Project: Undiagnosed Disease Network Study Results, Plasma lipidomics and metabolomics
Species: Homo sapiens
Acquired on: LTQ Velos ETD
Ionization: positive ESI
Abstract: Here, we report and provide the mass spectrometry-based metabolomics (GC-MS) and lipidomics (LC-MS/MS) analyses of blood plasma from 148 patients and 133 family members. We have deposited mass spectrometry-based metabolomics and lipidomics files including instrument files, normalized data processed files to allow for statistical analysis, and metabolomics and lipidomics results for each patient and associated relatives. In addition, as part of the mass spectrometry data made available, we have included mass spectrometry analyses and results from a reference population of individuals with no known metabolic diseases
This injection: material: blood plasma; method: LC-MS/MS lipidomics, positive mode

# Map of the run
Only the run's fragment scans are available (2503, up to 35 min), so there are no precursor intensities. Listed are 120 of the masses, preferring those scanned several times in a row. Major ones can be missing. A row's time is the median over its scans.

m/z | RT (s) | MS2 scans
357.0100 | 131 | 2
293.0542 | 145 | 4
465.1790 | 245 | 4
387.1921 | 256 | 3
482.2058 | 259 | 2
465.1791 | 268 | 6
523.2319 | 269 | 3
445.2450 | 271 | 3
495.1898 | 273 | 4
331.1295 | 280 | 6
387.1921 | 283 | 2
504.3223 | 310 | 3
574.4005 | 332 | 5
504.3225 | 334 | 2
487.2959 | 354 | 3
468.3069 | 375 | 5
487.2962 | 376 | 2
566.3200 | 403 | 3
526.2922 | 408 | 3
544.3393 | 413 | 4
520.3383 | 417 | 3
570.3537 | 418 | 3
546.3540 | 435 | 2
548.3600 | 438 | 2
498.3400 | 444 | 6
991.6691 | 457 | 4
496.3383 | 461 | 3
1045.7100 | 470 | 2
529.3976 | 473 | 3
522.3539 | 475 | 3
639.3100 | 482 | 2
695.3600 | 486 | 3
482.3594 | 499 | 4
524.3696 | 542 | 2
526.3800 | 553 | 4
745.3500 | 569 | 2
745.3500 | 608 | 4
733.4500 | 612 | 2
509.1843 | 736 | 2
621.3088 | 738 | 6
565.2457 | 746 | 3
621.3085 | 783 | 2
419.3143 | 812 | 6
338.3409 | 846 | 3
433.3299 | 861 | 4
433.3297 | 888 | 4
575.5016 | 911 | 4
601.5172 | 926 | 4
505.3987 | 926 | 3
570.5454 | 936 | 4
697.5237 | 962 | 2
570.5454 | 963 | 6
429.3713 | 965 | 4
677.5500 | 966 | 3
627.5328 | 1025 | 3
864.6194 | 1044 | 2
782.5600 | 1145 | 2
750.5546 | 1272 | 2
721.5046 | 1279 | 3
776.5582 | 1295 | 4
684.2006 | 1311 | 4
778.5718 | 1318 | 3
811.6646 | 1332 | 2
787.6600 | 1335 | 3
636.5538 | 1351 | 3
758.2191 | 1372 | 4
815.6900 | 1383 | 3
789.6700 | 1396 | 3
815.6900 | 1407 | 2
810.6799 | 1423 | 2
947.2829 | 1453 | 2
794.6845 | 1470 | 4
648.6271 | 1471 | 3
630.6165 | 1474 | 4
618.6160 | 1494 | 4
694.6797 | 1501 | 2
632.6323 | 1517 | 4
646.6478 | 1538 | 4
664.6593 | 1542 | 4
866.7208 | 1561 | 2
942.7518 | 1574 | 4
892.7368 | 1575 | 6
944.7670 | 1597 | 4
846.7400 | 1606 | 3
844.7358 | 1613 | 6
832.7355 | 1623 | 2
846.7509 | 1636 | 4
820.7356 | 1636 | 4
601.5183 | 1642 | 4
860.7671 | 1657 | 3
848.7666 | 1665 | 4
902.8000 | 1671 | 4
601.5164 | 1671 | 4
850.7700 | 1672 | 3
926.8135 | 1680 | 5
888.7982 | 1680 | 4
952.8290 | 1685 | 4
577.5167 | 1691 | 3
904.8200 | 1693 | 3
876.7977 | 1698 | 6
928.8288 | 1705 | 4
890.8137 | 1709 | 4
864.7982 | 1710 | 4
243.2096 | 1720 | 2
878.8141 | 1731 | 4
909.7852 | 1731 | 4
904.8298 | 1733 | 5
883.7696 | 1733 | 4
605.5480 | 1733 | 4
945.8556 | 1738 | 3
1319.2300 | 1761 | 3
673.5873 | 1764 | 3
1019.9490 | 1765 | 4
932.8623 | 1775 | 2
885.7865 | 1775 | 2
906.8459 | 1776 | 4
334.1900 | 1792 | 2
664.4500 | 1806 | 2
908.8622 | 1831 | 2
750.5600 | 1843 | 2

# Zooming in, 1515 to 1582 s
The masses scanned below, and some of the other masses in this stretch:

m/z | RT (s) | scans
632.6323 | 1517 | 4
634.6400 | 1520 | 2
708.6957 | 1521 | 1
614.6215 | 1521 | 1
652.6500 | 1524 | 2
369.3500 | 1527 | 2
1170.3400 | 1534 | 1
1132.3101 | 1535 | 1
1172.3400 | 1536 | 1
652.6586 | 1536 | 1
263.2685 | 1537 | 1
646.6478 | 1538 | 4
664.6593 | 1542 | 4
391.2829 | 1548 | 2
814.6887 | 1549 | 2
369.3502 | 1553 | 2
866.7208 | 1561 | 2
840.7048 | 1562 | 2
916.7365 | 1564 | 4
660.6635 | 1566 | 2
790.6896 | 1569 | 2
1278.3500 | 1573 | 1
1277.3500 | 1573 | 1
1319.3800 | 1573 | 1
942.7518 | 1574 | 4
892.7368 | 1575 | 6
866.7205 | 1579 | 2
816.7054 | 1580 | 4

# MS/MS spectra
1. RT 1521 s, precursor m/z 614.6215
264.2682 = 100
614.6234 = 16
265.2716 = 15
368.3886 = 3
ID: Likely formula C42H83NO3 ([M+H-2H2O]+, ion C42H80NO+). Estimated probability 0.76.
Peak assignments:
- 264.2682 C18H34N+
- 614.6234 C42H80NO+ (precursor)

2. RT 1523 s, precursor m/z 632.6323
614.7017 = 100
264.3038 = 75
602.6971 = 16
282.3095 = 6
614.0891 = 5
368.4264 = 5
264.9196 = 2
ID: Likely inorganic or metal-containing ion. Estimated probability 0.80.

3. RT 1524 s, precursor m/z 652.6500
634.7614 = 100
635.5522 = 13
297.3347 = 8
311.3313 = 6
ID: Tentative composition C42H84NO3+. What was isolated is the M+2 isotope of that ion.

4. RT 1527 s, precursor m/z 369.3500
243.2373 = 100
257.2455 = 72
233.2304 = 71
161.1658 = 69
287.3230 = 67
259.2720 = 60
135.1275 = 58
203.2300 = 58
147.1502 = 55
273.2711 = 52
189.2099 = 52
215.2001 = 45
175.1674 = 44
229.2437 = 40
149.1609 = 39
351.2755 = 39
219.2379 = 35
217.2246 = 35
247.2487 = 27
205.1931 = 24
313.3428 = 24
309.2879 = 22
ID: Tentative composition C27H45+. This scan alone may not settle the call. Some main peaks are unassigned, so the spectrum may be mixed.

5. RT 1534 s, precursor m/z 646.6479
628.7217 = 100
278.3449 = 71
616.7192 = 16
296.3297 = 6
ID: The ion is C43H84NO2+. This scan alone may not settle the call. Some main peaks are unassigned, so the spectrum may be mixed.

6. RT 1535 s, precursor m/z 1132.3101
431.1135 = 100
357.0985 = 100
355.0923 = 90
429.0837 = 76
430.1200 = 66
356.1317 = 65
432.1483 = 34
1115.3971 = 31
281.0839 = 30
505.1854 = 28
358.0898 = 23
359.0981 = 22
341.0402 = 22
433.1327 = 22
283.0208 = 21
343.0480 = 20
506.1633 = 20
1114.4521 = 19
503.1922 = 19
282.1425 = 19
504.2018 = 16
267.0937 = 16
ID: Likely siloxane background ion. This scan alone may not settle the call. Estimated probability 0.93.

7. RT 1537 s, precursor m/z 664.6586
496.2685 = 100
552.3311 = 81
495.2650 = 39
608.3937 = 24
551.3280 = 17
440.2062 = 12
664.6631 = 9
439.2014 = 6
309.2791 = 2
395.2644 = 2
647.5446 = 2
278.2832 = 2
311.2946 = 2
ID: Tentative composition C43H86NO3+. Some main peaks are unassigned, so the spectrum may be mixed.

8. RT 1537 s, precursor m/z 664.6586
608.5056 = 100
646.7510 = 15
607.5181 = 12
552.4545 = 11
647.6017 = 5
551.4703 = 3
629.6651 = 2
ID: Tentative composition C43H86NO3+. This scan alone may not settle the call. Some main peaks are unassigned, so the spectrum may be mixed.

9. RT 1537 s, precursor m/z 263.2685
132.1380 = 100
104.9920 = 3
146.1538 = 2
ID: Tentative composition C14H35N2O2+. Estimated probability 0.74.
Peak assignments:
- 132.1380 C7H18NO+ (loss of C7H17NO)

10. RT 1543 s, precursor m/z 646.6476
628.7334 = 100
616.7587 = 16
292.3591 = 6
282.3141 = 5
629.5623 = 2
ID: Likely inorganic or metal-containing ion. This scan alone may not settle the call. Estimated probability 0.78.

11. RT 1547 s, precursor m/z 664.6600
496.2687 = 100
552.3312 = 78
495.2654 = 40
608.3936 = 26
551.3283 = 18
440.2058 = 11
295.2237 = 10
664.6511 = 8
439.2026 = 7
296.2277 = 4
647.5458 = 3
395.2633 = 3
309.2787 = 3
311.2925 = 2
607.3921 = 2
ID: Tentative composition C43H86NO3+. Some main peaks are unassigned, so the spectrum may be mixed.

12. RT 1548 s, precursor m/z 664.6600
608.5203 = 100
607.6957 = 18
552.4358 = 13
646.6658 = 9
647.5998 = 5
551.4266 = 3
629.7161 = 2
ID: Tentative composition C43H86NO3+. This scan alone may not settle the call. Some main peaks are unassigned, so the spectrum may be mixed.

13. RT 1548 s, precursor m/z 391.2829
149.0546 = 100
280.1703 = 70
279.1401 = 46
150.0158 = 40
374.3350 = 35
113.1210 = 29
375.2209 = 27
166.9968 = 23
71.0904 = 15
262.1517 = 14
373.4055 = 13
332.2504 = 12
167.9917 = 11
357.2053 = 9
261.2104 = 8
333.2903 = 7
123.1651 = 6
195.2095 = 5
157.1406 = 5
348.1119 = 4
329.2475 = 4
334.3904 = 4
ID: Tentative composition C24H39O4+. Some main peaks are unassigned, so the spectrum may be mixed.

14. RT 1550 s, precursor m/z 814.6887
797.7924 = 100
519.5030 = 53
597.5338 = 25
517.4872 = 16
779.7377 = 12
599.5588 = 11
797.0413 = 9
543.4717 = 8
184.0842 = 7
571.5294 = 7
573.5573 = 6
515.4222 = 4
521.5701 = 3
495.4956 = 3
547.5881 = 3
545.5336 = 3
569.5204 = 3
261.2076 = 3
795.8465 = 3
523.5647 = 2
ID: Tentative composition C51H92NO6+.

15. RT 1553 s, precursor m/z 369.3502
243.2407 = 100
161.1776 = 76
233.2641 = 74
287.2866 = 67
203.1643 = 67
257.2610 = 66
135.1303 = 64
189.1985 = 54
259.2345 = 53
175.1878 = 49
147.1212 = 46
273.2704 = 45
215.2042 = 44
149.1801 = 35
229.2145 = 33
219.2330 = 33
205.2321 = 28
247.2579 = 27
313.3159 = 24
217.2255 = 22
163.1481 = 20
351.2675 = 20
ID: The ion is C27H45+. This scan alone may not settle the call. Some main peaks are unassigned, so the spectrum may be mixed.

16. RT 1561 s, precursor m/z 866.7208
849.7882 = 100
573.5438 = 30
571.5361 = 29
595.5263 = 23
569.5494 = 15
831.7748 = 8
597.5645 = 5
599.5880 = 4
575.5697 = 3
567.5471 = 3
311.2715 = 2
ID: Tentative composition C55H96NO6+. Some main peaks are unassigned, so the spectrum may be mixed.

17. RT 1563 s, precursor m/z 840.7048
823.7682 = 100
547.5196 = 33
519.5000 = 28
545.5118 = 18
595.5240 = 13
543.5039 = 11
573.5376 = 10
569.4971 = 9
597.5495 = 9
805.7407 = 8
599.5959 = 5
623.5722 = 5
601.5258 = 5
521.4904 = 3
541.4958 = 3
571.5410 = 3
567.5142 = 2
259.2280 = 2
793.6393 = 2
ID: Tentative composition C53H94NO6+. This scan alone may not settle the call.

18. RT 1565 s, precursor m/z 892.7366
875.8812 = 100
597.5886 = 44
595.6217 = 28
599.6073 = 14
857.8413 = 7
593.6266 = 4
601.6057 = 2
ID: Tentative composition C57H98NO6+. This scan alone may not settle the call. Some main peaks are unassigned, so the spectrum may be mixed.

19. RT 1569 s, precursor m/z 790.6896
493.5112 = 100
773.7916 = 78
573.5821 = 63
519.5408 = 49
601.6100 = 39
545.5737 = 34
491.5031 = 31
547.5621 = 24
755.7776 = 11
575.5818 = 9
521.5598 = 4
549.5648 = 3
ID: Tentative composition C49H92NO6+. This scan alone may not settle the call.

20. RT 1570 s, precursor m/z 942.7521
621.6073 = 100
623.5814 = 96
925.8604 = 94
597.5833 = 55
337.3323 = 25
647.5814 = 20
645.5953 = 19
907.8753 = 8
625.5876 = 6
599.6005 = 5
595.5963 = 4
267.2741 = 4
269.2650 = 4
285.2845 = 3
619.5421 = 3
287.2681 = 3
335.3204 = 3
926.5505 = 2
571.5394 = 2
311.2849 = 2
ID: Tentative composition C61H100NO6+. Estimated probability 0.77.
Peak assignments:
- 597.5833 C41H75NO+•
- 645.5953 C46H77O+
- 647.5814 C41H77NO4+•

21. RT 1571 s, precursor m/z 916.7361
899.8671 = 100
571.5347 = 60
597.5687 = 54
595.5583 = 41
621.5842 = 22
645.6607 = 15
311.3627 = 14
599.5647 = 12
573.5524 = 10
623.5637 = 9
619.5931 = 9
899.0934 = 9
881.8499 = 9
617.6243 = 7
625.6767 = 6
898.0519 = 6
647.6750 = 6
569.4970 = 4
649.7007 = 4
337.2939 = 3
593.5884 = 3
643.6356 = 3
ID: Tentative composition C59H98NO6+.

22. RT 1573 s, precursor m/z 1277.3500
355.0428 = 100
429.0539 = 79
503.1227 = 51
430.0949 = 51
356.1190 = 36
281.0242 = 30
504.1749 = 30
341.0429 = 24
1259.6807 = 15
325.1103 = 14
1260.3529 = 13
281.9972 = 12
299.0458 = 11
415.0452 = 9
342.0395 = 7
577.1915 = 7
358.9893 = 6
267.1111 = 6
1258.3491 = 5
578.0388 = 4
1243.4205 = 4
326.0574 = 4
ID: Likely siloxane background ion. This scan alone may not settle the call. Estimated probability 0.93.

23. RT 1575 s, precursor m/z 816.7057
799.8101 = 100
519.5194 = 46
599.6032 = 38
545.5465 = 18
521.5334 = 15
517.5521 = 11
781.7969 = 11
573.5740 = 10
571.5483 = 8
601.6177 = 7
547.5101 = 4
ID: Tentative composition C51H94NO6+. This scan alone may not settle the call.

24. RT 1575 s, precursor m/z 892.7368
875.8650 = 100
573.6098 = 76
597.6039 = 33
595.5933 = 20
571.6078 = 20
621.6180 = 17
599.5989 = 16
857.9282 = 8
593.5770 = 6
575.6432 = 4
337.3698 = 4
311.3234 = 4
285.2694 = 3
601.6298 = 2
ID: Tentative composition C57H98NO6+.

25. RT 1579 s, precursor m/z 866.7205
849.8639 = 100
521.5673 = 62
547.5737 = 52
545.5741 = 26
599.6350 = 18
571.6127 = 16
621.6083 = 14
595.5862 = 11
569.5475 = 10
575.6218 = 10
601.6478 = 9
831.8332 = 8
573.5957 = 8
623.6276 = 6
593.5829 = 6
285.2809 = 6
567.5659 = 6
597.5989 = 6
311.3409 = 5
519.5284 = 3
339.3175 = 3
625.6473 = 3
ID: Tentative composition C55H96NO6+.

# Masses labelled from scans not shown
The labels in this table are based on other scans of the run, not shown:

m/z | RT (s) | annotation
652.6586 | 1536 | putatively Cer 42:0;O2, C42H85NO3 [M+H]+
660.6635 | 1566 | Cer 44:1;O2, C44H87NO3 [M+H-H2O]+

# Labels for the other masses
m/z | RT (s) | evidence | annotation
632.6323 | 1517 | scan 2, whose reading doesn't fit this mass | no label
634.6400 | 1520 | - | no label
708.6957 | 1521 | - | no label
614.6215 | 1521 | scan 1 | probably C42H83NO3 [M+H-2H2O]+
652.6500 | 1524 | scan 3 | perhaps an isotope peak of C42H84NO3+
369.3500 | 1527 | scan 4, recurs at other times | tentatively C27H45+ (the spectrum may be mixed) (perhaps background, or a peak's tail)
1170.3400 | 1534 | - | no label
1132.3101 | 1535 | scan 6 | probably a siloxane background ion
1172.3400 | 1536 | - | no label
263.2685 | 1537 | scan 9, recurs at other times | tentatively C14H35N2O2+ (perhaps background, or a peak's tail)
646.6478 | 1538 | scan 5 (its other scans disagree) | probably C43H84NO2+ (the spectrum may be mixed)
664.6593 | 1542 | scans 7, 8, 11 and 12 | tentatively C43H86NO3+ (the spectrum may be mixed)
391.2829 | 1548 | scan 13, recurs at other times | tentatively C24H39O4+ (the spectrum may be mixed) (perhaps background, or a peak's tail)
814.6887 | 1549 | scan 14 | tentatively C51H92NO6+
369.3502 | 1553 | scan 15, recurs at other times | probably C27H45+ (the spectrum may be mixed) (perhaps background, or a peak's tail)
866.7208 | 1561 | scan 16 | tentatively C55H96NO6+ (the spectrum may be mixed)
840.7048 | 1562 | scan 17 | tentatively C53H94NO6+
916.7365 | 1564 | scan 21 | tentatively C59H98NO6+
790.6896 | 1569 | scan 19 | tentatively C49H92NO6+
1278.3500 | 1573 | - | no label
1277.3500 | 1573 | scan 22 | probably a siloxane background ion
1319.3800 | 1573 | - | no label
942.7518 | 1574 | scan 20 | tentatively C61H100NO6+
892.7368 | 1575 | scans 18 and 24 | tentatively C57H98NO6+ (the spectrum may be mixed)
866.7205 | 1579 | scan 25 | tentatively C55H96NO6+
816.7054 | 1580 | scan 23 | tentatively C51H94NO6+